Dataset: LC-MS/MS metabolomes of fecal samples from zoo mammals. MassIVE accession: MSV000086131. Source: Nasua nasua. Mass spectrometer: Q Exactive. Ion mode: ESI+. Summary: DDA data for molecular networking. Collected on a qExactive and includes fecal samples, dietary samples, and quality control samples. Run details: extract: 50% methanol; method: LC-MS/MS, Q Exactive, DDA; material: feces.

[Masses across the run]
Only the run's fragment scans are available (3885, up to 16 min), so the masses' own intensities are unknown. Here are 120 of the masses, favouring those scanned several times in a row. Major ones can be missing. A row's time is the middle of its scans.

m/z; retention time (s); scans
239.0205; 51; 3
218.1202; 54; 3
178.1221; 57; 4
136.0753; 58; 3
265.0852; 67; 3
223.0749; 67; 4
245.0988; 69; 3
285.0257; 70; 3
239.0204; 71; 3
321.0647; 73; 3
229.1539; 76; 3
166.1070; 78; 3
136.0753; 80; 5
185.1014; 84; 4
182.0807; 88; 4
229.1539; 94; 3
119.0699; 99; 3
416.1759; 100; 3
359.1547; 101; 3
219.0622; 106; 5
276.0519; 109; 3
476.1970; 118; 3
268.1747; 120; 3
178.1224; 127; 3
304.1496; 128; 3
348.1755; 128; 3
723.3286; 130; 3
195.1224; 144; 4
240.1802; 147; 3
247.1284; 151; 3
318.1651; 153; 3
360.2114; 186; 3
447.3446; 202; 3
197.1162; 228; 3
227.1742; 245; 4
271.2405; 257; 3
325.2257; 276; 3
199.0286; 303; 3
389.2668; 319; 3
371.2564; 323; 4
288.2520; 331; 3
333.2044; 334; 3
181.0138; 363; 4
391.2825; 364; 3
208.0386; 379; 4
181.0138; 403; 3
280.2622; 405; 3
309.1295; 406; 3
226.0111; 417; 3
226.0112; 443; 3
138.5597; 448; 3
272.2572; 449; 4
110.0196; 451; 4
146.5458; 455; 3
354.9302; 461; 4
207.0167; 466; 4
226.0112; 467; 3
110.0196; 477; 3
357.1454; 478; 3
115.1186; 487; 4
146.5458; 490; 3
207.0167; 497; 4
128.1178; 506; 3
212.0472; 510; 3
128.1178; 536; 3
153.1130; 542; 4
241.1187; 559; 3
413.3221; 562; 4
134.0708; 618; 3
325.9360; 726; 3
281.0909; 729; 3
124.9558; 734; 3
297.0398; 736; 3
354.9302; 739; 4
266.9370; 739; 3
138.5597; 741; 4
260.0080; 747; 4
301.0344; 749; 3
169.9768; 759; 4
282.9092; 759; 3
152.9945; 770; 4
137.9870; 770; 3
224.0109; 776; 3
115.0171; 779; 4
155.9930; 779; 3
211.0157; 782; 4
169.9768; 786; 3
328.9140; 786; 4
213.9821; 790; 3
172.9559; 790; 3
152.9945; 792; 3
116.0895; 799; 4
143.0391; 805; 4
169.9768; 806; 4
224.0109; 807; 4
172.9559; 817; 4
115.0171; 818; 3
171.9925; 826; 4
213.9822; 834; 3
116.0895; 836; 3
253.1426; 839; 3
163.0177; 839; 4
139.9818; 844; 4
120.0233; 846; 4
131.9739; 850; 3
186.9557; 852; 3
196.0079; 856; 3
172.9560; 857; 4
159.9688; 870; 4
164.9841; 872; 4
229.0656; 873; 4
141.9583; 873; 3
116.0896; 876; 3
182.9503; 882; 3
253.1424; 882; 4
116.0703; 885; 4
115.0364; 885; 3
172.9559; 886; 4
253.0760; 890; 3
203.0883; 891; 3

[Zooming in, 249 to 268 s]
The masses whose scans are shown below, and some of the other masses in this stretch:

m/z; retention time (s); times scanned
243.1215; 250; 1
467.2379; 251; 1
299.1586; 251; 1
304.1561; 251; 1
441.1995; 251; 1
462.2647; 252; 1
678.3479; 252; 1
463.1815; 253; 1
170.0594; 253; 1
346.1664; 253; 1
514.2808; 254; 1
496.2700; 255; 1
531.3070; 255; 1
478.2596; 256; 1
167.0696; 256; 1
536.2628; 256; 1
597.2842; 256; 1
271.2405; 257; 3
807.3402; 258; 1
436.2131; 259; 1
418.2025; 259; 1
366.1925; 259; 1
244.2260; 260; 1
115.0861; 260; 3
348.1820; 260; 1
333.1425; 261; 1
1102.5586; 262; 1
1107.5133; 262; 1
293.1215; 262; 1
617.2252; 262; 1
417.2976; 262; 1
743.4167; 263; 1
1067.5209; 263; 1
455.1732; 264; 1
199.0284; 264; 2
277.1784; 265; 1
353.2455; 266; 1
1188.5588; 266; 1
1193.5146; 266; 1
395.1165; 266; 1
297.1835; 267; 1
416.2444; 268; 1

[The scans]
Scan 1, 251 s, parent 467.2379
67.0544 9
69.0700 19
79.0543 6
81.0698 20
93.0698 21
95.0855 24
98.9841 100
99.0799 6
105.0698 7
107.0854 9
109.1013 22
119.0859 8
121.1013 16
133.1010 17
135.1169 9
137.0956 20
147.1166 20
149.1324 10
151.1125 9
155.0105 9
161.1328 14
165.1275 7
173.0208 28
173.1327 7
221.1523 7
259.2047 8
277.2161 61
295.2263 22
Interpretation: Formula candidates: C21H40O9P+, score 0.79; C26H36NaO6+, score 0.18. If right, neutral C21H39O9P, [M+H]+. Under C21H40O9P+: fragment formulas: 295.2263 C18H31O3+, 277.2161 C18H29O2+, 259.2047 C18H27O+, 173.1327 C13H17+, 173.0208 C3H10O6P+, 165.1275 C11H17O+, 161.1328 C12H17+, 155.0105 C3H8O5P+, 151.1125 C10H15O+, 149.1324 C11H17+, 147.1166 C11H15+, 137.0956 C9H13O+, 135.1169 C10H15+, 133.1010 C10H13+, 121.1013 C9H13+, 119.0859 C9H11+, 109.1013 C8H13+, 107.0854 C8H11+, 105.0698 C8H9+, 99.0799 C6H11O+, 98.9841 H4O4P+, 95.0855 C7H11+, 93.0698 C7H9+, 81.0698 C6H9+, 79.0543 C6H7+, 69.0700 C5H9+, 67.0544 C5H7+. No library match.

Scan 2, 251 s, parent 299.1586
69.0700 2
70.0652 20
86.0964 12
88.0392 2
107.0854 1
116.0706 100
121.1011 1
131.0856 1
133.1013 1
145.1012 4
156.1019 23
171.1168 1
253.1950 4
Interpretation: Tentatively CCC(C)C(NC(=O)C1CO1)C(=O)N1CCCC1C(=O)O or a related isomer (C14H22N2O5, [M+H]+). (p = 0.52). Class: Carboxylic acids and derivatives.
Candidates for C14H22N2O5 [M+H]+, with the chance of each:
  CCC(C)C(NC(=O)C1CO1)C(=O)N1CCCC1C(=O)O: 0.17
  CCC(C)C(NC(=O)C(C)=O)C(=O)N1CCCC1C(=O)O (in silico): 0.03
  none of these: 0.80
Assigned peaks:
  156.1019: C8H14NO2+
  145.1012: C11H13+
  116.0706: C5H10NO2+
  86.0964: C5H12N+
  70.0652: C4H8N+

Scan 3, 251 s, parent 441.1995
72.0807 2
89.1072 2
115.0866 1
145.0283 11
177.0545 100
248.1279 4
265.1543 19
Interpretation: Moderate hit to Diferuloyl putrescine, COc1cc(C=CC(=O)NCCCCNC(=O)C=Cc2ccc(O)c(OC)c2)ccc1O; C24H28N2O6 as [M+H]+. The formula is firmer than the structure. Compound class: Benzenoids > Phenols.
Assigned peaks:
  265.1543: C14H21N2O3+
  248.1279: C14H18NO3+
  177.0545: C10H9O3+
  145.0283: C9H5O2+
  115.0866: C5H11N2O+

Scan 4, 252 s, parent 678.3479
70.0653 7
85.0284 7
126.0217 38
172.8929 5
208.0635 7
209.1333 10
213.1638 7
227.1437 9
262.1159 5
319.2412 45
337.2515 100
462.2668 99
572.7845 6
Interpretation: Tentatively CC(CCC(=O)NCCS(=O)(=O)O)C1CCC2C3C(O)CC4CC(OC5OC(CO)C(O)C(O)C5O)CCC4(C)C3CC(O)C12C or a related isomer (C32H55NO12S, [M+H]+). (p = 0.52). Class: Steroids and steroid derivatives.
Candidates for C32H55NO12S [M+H]+, with the chance of each:
  CC(CCC(=O)NCCS(=O)(=O)O)C1CCC2C3C(O)CC4CC(OC5OC(CO)C(O)C(O)C5O)CCC4(C)C3CC(O)C12C: 0.43
  none of these: 0.57
Assigned peaks:
  337.2515: C24H33O+
  319.2412: C24H31+
  227.1437: C16H19O+
  213.1638: C16H21+
  208.0635: C7H14NO4S+
  126.0217: C2H8NO3S+
  85.0284: C4H5O2+
  70.0653: C4H8N+

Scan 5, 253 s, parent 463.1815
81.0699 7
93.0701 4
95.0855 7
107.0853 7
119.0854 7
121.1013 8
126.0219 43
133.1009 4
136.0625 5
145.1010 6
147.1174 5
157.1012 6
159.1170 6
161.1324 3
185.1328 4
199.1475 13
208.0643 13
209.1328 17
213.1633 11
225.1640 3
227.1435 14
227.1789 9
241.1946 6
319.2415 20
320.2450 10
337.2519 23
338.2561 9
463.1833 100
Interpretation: Comes out with scan 3, and the two masses fit one molecule, C24H28N2O6, as [M+H]+ there and [M+Na]+ here. Tentatively Diferuloyl putrescine, COc1cc(C=CC(=O)NCCCCNC(=O)C=Cc2ccc(O)c(OC)c2)ccc1O or a related isomer (C24H28N2O6, [M+Na]+). This ion alone may not settle the call. (p = 0.51).
Assigned peaks:
  463.1833: C24H28N2NaO6+ precursor
  241.1946: C18H25+
  227.1789: C17H23+
  227.1435: C16H19O+
  225.1640: C17H21+
  213.1633: C16H21+
  209.1328: C16H17+
  199.1475: C15H19+
  185.1328: C14H17+
  161.1324: C12H17+
  159.1170: C12H15+
  157.1012: C12H13+
  147.1174: C11H15+
  145.1010: C11H13+
  136.0625: C7H8N2O+•
  133.1009: C10H13+
  121.1013: C9H13+
  119.0854: C9H11+
  107.0853: C8H11+
  95.0855: C7H11+
  93.0701: C7H9+
  81.0699: C6H9+

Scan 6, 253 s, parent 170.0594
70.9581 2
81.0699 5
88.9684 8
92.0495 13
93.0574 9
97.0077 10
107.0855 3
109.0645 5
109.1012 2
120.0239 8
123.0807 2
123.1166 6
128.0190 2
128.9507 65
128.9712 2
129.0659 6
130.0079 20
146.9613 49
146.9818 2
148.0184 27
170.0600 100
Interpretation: The ion is C11H8NO+.

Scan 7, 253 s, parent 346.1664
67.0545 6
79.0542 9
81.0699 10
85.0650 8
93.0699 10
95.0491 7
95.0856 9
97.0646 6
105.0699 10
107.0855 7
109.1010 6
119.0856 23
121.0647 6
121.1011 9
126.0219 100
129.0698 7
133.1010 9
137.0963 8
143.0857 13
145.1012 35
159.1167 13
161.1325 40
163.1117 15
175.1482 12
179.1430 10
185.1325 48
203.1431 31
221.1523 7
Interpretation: Tentative composition C16H28NO5S+. (p = 0.63).
Assigned peaks:
  203.1431: C14H19O+
  185.1325: C14H17+
  179.1430: C12H19O+
  175.1482: C13H19+
  163.1117: C11H15O+
  161.1325: C12H17+
  159.1167: C12H15+
  145.1012: C11H13+
  143.0857: C11H11+
  137.0963: C9H13O+
  133.1010: C10H13+
  129.0698: C10H9+
  126.0219: C2H8NO3S+
  121.1011: C9H13+
  121.0647: C8H9O+
  119.0856: C9H11+
  109.1010: C8H13+
  107.0855: C8H11+
  105.0699: C8H9+
  97.0646: C6H9O+
  95.0856: C7H11+
  95.0491: C6H7O+
  93.0699: C7H9+
  85.0650: C5H9O+
  81.0699: C6H9+
  79.0542: C6H7+
  67.0545: C5H7+

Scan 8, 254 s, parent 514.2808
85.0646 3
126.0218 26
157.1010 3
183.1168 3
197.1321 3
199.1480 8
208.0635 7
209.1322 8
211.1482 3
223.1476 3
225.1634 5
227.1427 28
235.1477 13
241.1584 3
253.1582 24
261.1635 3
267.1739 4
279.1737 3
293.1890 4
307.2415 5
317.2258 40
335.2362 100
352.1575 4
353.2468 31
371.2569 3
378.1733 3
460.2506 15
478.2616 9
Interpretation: [M+H]+ of C26H43NO7S; best candidate, uncertain: 7-oxo-taurodeoxycholate, CC(CCC(=O)NCCS(=O)(=O)O)C1CCC2C3C(=O)CC4CC(O)CCC4(C)C3CC(O)C12C. (p = 0.53). Class: Steroids and steroid derivatives.
Candidates for C26H43NO7S [M+H]+, with the chance of each:
  7-oxo-taurodeoxycholate, CC(CCC(=O)NCCS(=O)(=O)O)C1CCC2C3C(=O)CC4CC(O)CCC4(C)C3CC(O)C12C: 0.53
  none of these: 0.47
Assigned peaks:
  478.2616: C26H40NO5S+ (2 H2O lost)
  460.2506: C26H38NO4S+ (3 H2O lost)
  353.2468: C24H33O2+
  335.2362: C24H31O+
  317.2258: C24H29+
  307.2415: C23H31+
  253.1582: C18H21O+
  235.1477: C18H19+
  227.1427: C16H19O+
  225.1634: C17H21+
  209.1322: C16H17+
  208.0635: C7H14NO4S+
  199.1480: C15H19+
  126.0218: C2H8NO3S+

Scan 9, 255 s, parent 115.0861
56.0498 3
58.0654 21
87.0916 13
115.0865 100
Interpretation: The ion is C5H11N2O+. May be an in-source fragment. (p = 1.00).
Assigned peaks:
  115.0865: C5H11N2O+ precursor
  87.0916: C4H11N2+ (CO lost)
  58.0654: C3H8N+ (C2H3NO lost)
  56.0498: C3H6N+ (C2H5NO lost)

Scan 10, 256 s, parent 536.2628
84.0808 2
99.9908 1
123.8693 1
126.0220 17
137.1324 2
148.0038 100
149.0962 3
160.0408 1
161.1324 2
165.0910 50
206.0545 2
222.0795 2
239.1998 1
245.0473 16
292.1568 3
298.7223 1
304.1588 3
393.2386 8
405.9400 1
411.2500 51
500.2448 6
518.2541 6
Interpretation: Comes out with scan 8, and the two masses fit one molecule, C26H43NO7S, as [M+H]+ there and [M+Na]+ here. From this scan alone: Likely CC(CCC(=O)NCCS(=O)(=O)O)C1CCC2C3C(O)CC4CC(=O)CCC4(C)C3CC(O)C12C or a close isomer (C26H43NO7S, [M+Na]+). (p = 0.75). Class: Steroids and steroid derivatives.
Candidates for C26H43NO7S [M+Na]+, with the chance of each:
  CC(CCC(=O)NCCS(=O)(=O)O)C1CCC2C3C(O)CC4CC(=O)CCC4(C)C3CC(O)C12C: 0.28
  none of these: 0.72
Assigned peaks:
  518.2541: C26H41NNaO6S+ (H2O lost)
  411.2500: C24H36NaO4+
  245.0473: C10H13O5S+
  165.0910: C10H13O2+
  126.0220: C2H8NO3S+

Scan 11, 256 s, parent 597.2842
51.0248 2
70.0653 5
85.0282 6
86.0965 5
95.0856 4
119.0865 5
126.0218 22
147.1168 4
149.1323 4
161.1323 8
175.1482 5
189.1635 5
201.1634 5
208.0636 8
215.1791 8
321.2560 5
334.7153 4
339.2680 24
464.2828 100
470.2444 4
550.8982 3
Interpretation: The ion is C26H49N2O9S2+.

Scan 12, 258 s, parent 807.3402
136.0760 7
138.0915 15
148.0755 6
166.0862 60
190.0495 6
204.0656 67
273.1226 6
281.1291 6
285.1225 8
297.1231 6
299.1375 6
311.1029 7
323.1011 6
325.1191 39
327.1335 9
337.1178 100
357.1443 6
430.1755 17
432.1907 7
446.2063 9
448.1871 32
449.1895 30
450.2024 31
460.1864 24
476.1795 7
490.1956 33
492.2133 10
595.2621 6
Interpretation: Tentatively C=CC1=C(C)C(Cc2[nH]c(C3c4[nH]c(Cc5[nH]c(C=O)c(C)c5CCOC5OC(CO)C(O)C(O)C5O)c(C)c4C(=O)C3C(=O)OC)c(CCC(=O)O)c2C)NC1=O or a related isomer (C41H50N4O13, [M+H]+). (p = 0.54). Class: Tetrapyrroles and derivatives.
Assigned peaks:
  492.2133: C27H30N3O6+
  490.1956: C27H28N3O6+
  476.1795: C26H26N3O6+
  460.1864: C26H26N3O5+
  450.2024: C25H28N3O5+
  448.1871: C25H26N3O5+
  446.2063: C26H28N3O4+
  432.1907: C25H26N3O4+
  430.1755: C25H24N3O4+
  357.1443: C19H21N2O5+
  337.1178: C19H17N2O4+
  327.1335: C18H19N2O4+
  325.1191: C18H17N2O4+
  323.1011: C18H15N2O4+
  311.1029: C17H15N2O4+
  299.1375: C17H19N2O3+
  297.1231: C17H17N2O3+
  285.1225: C16H17N2O3+
  281.1291: C17H17N2O2+
  273.1226: C15H17N2O3+
  204.0656: C11H10NO3+
  190.0495: C10H8NO3+
  166.0862: C9H12NO2+
  148.0755: C9H10NO+
  138.0915: C8H12NO+
  136.0760: C8H10NO+

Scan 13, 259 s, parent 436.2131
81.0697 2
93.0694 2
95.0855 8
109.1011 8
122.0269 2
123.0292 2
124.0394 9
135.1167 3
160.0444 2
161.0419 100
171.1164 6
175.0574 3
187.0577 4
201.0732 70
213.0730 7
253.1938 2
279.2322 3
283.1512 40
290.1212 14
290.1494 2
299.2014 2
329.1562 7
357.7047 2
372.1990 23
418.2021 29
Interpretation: Tentative composition C23H34NO5S+. A better scan would help confirm this. (p = 0.66).
Assigned peaks:
  372.1990: C22H30NO2S+ (CH2O2 + H2O lost)
  329.1562: C20H25O2S+
  290.1212: C16H20NO2S+
  283.1512: C19H23S+
  213.0730: C14H13S+
  201.0732: C13H13S+
  171.1164: C13H15+
  161.0419: C10H9S+
  124.0394: C6H6NO2+
  109.1011: C8H13+
  95.0855: C7H11+

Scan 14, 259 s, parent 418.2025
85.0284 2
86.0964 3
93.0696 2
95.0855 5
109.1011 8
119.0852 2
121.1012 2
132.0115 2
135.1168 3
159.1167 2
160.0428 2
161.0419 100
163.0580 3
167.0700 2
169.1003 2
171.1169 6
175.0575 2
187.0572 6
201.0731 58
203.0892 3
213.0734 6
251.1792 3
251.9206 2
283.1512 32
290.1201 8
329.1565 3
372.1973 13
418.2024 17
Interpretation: Tentative composition C23H32NO4S+. (p = 0.87).
Assigned peaks:
  418.2024: C23H32NO4S+ precursor
  372.1973: C22H30NO2S+ (CH2O2 lost)
  290.1201: C16H20NO2S+
  283.1512: C19H23S+
  213.0734: C14H13S+
  201.0731: C13H13S+
  187.0572: C12H11S+
  171.1169: C13H15+
  161.0419: C10H9S+
  109.1011: C8H13+
  95.0855: C7H11+

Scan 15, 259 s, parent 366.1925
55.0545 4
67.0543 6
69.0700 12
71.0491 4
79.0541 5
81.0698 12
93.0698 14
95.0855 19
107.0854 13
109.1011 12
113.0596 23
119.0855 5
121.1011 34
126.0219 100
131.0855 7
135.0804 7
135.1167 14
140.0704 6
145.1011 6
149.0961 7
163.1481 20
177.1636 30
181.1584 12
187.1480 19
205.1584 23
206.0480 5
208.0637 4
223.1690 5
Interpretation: Tentative composition C16H32NO6S+. (p = 0.72).
Assigned peaks:
  223.1690: C14H23O2+
  208.0637: C7H14NO4S+
  206.0480: C7H12NO4S+
  205.1584: C14H21O+
  187.1480: C14H19+
  181.1584: C12H21O+
  177.1636: C13H21+
  163.1481: C12H19+
  149.0961: C10H13O+
  145.1011: C11H13+
  140.0704: C7H10NO2+
  135.1167: C10H15+
  135.0804: C9H11O+
  131.0855: C10H11+
  126.0219: C2H8NO3S+
  121.1011: C9H13+
  119.0855: C9H11+
  113.0596: C6H9O2+
  109.1011: C8H13+
  107.0854: C8H11+
  95.0855: C7H11+
  93.0698: C7H9+
  81.0698: C6H9+
  79.0541: C6H7+
  71.0491: C4H7O+
  69.0700: C5H9+
  67.0543: C5H7+

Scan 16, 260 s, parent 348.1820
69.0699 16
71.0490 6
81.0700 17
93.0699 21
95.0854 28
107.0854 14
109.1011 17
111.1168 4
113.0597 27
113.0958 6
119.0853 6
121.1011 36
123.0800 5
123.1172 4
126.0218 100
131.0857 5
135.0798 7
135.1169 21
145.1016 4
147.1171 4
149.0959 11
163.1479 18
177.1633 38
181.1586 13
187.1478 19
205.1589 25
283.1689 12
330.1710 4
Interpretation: Tentative composition C16H30NO5S+. This ion alone may not settle the call. (p = 0.58).
Assigned peaks:
  205.1589: C14H21O+
  187.1478: C14H19+
  181.1586: C12H21O+
  177.1633: C13H21+
  163.1479: C12H19+
  149.0959: C10H13O+
  147.1171: C11H15+
  145.1016: C11H13+
  135.1169: C10H15+
  135.0798: C9H11O+
  131.0857: C10H11+
  126.0218: C2H8NO3S+
  123.1172: C9H15+
  123.0800: C8H11O+
  121.1011: C9H13+
  119.0853: C9H11+
  113.0958: C7H13O+
  113.0597: C6H9O2+
  111.1168: C8H15+
  109.1011: C8H13+
  107.0854: C8H11+
  95.0854: C7H11+
  93.0699: C7H9+
  81.0700: C6H9+
  71.0490: C4H7O+
  69.0699: C5H9+

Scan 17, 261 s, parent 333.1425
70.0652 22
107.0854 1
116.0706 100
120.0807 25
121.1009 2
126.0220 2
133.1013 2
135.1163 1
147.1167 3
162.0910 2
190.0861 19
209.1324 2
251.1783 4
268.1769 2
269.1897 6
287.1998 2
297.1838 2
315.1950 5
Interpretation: Likely CC(=O)C(=O)NC(Cc1ccccc1)C(=O)N1CCCC1C(=O)O or a close isomer (C17H20N2O5, [M+H]+). (p = 0.72). Class: Carboxylic acids and derivatives.
Assigned peaks:
  190.0861: C11H12NO2+
  120.0807: C8H10N+
  116.0706: C5H10NO2+
  70.0652: C4H8N+

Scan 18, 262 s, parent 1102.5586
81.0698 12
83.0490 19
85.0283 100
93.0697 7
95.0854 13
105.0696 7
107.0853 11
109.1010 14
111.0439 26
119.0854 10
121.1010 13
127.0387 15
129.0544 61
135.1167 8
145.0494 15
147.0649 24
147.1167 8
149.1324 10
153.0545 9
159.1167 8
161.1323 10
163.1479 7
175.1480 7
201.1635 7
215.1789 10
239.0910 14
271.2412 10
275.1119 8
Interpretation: [M+NH4]+ of C50H84O25. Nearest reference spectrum Capsianoside ii, C=CC(C)(CCC=C(C)CCC=C(C)CCC=C(C)COC1OC(C)C(O)C(OC2OC(COC3OC(C)C(O)C(O)C3O)C(O)C(O)C2O)C1O)OC1OC(CO)C(O)C(O)C1OC1OC(CO)C(O)C(O)C1O; the fit is partial, so an isomer is as likely. Class: Lipids and lipid-like molecules / Prenol lipids.
Assigned peaks:
  275.1119: C12H19O7+
  271.2412: C20H31+
  239.0910: C12H15O5+
  215.1789: C16H23+
  201.1635: C15H21+
  175.1480: C13H19+
  163.1479: C12H19+
  161.1323: C12H17+
  159.1167: C12H15+
  153.0545: C8H9O3+
  149.1324: C11H17+
  147.1167: C11H15+
  147.0649: C6H11O4+
  145.0494: C6H9O4+
  135.1167: C10H15+
  129.0544: C6H9O3+
  127.0387: C6H7O3+
  121.1010: C9H13+
  119.0854: C9H11+
  111.0439: C6H7O2+
  109.1010: C8H13+
  107.0853: C8H11+
  95.0854: C7H11+
  93.0697: C7H9+
  85.0283: C4H5O2+
  83.0490: C5H7O+
  81.0698: C6H9+

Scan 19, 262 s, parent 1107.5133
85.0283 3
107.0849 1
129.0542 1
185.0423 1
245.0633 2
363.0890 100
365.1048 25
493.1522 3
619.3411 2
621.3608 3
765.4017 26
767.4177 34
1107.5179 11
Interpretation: Elutes with scan 18, and together they fit one molecule, C50H84O25, as [M+NH4]+ there and [M+Na]+ here. Tentatively Capsianoside ii, C=CC(C)(CCC=C(C)CCC=C(C)CCC=C(C)COC1OC(C)C(O)C(OC2OC(COC3OC(C)C(O)C(O)C3O)C(O)C(O)C2O)C1O)OC1OC(CO)C(O)C(O)C1OC1OC(CO)C(O)C(O)C1O or a related isomer (C50H84O25, [M+Na]+). (p = 0.62).
Assigned peaks:
  1107.5179: C50H84NaO25+ precursor
  365.1048: C12H22NaO11+
  363.0890: C12H20NaO11+

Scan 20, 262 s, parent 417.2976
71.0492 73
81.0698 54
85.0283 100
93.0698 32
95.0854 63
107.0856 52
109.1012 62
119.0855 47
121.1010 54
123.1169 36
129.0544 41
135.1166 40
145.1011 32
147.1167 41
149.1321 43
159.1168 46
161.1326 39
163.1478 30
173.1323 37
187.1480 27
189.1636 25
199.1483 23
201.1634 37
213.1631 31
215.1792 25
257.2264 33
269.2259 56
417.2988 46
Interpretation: The ion is C26H41O4+. (p = 0.99).
Assigned peaks:
  417.2988: C26H41O4+ precursor
  269.2259: C20H29+
  257.2264: C19H29+
  215.1792: C16H23+
  213.1631: C16H21+
  201.1634: C15H21+
  199.1483: C15H19+
  189.1636: C14H21+
  187.1480: C14H19+
  173.1323: C13H17+
  163.1478: C12H19+
  161.1326: C12H17+
  159.1168: C12H15+
  149.1321: C11H17+
  147.1167: C11H15+
  145.1011: C11H13+
  135.1166: C10H15+
  129.0544: C6H9O3+
  123.1169: C9H15+
  121.1010: C9H13+
  119.0855: C9H11+
  109.1012: C8H13+
  107.0856: C8H11+
  95.0854: C7H11+
  93.0698: C7H9+
  85.0283: C4H5O2+
  81.0698: C6H9+
  71.0492: C4H7O+

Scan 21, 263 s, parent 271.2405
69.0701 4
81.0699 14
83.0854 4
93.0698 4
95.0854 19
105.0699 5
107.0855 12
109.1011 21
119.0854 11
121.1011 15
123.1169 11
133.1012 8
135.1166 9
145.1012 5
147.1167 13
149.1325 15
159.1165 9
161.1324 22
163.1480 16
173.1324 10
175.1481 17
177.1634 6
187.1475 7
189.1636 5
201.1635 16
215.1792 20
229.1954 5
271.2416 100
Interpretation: The ion is C20H31+. (p = 1.00).
Assigned peaks:
  271.2416: C20H31+ precursor
  229.1954: C17H25+ (C3H6 lost)
  215.1792: C16H23+ (C4H8 lost)
  201.1635: C15H21+ (C5H10 lost)
  189.1636: C14H21+ (C6H10 lost)
  187.1475: C14H19+ (C6H12 lost)
  177.1634: C13H21+ (C7H10 lost)
  175.1481: C13H19+ (C7H12 lost)
  173.1324: C13H17+ (C7H14 lost)
  163.1480: C12H19+
  161.1324: C12H17+
  159.1165: C12H15+
  149.1325: C11H17+
  147.1167: C11H15+
  145.1012: C11H13+
  135.1166: C10H15+
  133.1012: C10H13+
  123.1169: C9H15+
  121.1011: C9H13+
  119.0854: C9H11+
  109.1011: C8H13+
  107.0855: C8H11+
  105.0699: C8H9+
  95.0854: C7H11+
  93.0698: C7H9+
  83.0854: C6H11+
  81.0699: C6H9+
  69.0701: C5H9+

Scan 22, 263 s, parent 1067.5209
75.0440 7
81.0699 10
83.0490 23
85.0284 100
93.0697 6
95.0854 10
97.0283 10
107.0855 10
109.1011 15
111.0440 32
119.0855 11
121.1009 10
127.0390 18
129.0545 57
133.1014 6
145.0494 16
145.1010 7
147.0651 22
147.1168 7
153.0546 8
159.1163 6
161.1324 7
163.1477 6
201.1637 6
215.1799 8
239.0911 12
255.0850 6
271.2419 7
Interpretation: Comes out with scan 18, and together they fit one molecule, C50H84O25, as [M+NH4]+ there and [M+H-H2O]+ here. The ion is then C50H83O24+.
Assigned peaks:
  271.2419: C20H31+
  255.0850: C12H15O6+
  239.0911: C12H15O5+
  215.1799: C16H23+
  201.1637: C15H21+
  163.1477: C12H19+
  161.1324: C12H17+
  159.1163: C12H15+
  153.0546: C8H9O3+
  147.1168: C11H15+
  147.0651: C6H11O4+
  145.1010: C11H13+
  145.0494: C6H9O4+
  133.1014: C10H13+
  129.0545: C6H9O3+
  127.0390: C6H7O3+
  121.1009: C9H13+
  119.0855: C9H11+
  111.0440: C6H7O2+
  109.1011: C8H13+
  107.0855: C8H11+
  97.0283: C5H5O2+
  95.0854: C7H11+
  93.0697: C7H9+
  85.0284: C4H5O2+
  83.0490: C5H7O+
  81.0699: C6H9+
  75.0440: C3H7O2+

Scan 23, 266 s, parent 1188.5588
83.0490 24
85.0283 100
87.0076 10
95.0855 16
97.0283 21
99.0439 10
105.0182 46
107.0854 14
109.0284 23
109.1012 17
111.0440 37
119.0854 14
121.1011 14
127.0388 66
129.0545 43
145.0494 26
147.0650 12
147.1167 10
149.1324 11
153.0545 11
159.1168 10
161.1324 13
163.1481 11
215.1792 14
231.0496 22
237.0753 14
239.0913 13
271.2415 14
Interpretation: C53H90NO28+; most likely C53H86O28 as [M+NH4]+. No structure assigned. (p = 0.88). Class: Prenol lipids.
Assigned peaks:
  271.2415: C20H31+
  239.0913: C12H15O5+
  237.0753: C12H13O5+
  231.0496: C9H11O7+
  215.1792: C16H23+
  163.1481: C12H19+
  161.1324: C12H17+
  159.1168: C12H15+
  153.0545: C8H9O3+
  149.1324: C11H17+
  147.1167: C11H15+
  147.0650: C6H11O4+
  145.0494: C6H9O4+
  129.0545: C6H9O3+
  127.0388: C6H7O3+
  121.1011: C9H13+
  119.0854: C9H11+
  111.0440: C6H7O2+
  109.1012: C8H13+
  109.0284: C6H5O2+
  107.0854: C8H11+
  105.0182: C3H5O4+
  99.0439: C5H7O2+
  97.0283: C5H5O2+
  95.0855: C7H11+
  87.0076: C3H3O3+
  85.0283: C4H5O2+
  83.0490: C5H7O+

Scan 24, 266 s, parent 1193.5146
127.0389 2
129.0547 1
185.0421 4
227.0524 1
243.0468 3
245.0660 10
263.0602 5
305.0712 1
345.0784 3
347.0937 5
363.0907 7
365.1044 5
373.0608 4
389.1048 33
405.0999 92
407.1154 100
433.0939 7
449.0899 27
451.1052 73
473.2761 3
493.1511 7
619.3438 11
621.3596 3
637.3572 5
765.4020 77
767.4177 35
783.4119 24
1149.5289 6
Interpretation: Elutes with scan 23, and the two masses fit one molecule, C53H86O28, as [M+NH4]+ there and [M+Na]+ here. So this ion is probably C53H86NaO28+.
Assigned peaks:
  1149.5289: C52H86NaO26+ (CO2 lost)
  783.4119: C38H64NaO15+
  451.1052: C15H24NaO14+
  449.0899: C15H22NaO14+
  433.0939: C15H22NaO13+
  407.1154: C14H24NaO12+
  405.0999: C14H22NaO12+
  389.1048: C14H22NaO11+
  365.1044: C12H22NaO11+
  347.0937: C12H20NaO10+
  263.0602: C6H15O11+
  245.0660: C10H13O7+
  185.0421: C6H10NaO5+

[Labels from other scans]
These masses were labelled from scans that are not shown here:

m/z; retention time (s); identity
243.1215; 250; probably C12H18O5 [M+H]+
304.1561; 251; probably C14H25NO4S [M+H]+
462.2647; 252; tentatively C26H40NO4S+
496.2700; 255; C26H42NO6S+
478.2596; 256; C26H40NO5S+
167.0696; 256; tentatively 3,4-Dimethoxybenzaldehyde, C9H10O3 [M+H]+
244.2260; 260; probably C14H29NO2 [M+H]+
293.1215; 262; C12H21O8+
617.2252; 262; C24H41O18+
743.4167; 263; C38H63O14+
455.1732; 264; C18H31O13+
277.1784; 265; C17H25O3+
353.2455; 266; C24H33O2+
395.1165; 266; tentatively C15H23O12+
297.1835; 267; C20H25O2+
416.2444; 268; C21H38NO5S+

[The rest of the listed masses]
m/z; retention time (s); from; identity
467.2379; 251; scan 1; unknown
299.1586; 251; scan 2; tentatively CCC(C)C(NC(=O)C1CO1)C(=O)N1CCCC1C(=O)O or an isomer, C14H22N2O5 [M+H]+
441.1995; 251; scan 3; tentatively Diferuloyl putrescine or an isomer, C24H28N2O6 [M+H]+
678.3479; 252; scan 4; tentatively CC(CCC(=O)NCCS(=O)(=O)O)C1CCC2C3C(O)CC4CC(OC5OC(CO)C(O)C(O)C5O)CCC4(C)C3CC(O)C12C or an isomer, C32H55NO12S [M+H]+
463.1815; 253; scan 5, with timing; probably [M+Na]+ of the molecule that gives 441.1995 (tentatively Diferuloyl putrescine or an isomer)
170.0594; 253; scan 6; probably C11H8NO+
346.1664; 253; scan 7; tentatively C16H28NO5S+
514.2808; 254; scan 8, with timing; tentatively 7-oxo-taurodeoxycholate, C26H43NO7S [M+H]+, though it may just be [M+H]+ of the molecule that gives 536.2628 (C26H43NO7S)
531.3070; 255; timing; probably [M+NH4]+ of the molecule that gives 536.2628 (C26H43NO7S)
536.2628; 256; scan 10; likely CC(CCC(=O)NCCS(=O)(=O)O)C1CCC2C3C(O)CC4CC(=O)CCC4(C)C3CC(O)C12C or an isomer, C26H43NO7S [M+Na]+
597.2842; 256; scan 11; probably C26H49N2O9S2+
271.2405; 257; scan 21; C20H31+
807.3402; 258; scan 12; tentatively C=CC1=C(C)C(Cc2[nH]c(C3c4[nH]c(Cc5[nH]c(C=O)c(C)c5CCOC5OC(CO)C(O)C(O)C5O)c(C)c4C(=O)C3C(=O)OC)c(CCC(=O)O)c2C)NC1=O or an isomer, C41H50N4O13 [M+H]+
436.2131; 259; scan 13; tentatively C23H34NO5S+
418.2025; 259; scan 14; tentatively C23H32NO4S+
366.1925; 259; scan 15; tentatively C16H32NO6S+
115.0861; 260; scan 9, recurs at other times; C5H11N2O+ (perhaps background, or a peak's tail)
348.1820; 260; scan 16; tentatively C16H30NO5S+
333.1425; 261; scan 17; likely CC(=O)C(=O)NC(Cc1ccccc1)C(=O)N1CCCC1C(=O)O or an isomer, C17H20N2O5 [M+H]+
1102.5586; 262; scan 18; tentatively Capsianoside ii or an isomer, C50H84O25 [M+NH4]+
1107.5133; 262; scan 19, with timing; probably [M+Na]+ of the molecule that gives 1102.5586 (tentatively Capsianoside ii or an isomer)
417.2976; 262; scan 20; C26H41O4+
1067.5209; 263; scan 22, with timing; probably [M+H-H2O]+ of the molecule that gives 1102.5586 (tentatively Capsianoside ii or an isomer)
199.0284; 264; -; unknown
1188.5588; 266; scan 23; probably C53H86O28 [M+NH4]+
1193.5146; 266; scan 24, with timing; probably [M+Na]+ of the molecule that gives 1188.5588 (C53H86O28)

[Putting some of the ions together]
- At 251 s, 2 masses probably come from one molecule, tentatively Diferuloyl putrescine or an isomer (C24H28N2O6): 441.1995 [M+H]+ and 463.1815 [M+Na]+.
- At 256 s, 2 masses probably come from one molecule, likely CC(CCC(=O)NCCS(=O)(=O)O)C1CCC2C3C(O)CC4CC(=O)CCC4(C)C3CC(O)C12C or an isomer (C26H43NO7S): 536.2628 [M+Na]+ and 531.3070 [M+NH4]+.
- At 262 s, 3 masses probably come from one molecule, tentatively Capsianoside ii or an isomer (C50H84O25): 1102.5586 [M+NH4]+, 1107.5133 [M+Na]+ and 1067.5209 [M+H-H2O]+.
- At 266 s, 2 masses probably come from one molecule, C53H86O28: 1188.5588 [M+NH4]+ and 1193.5146 [M+Na]+.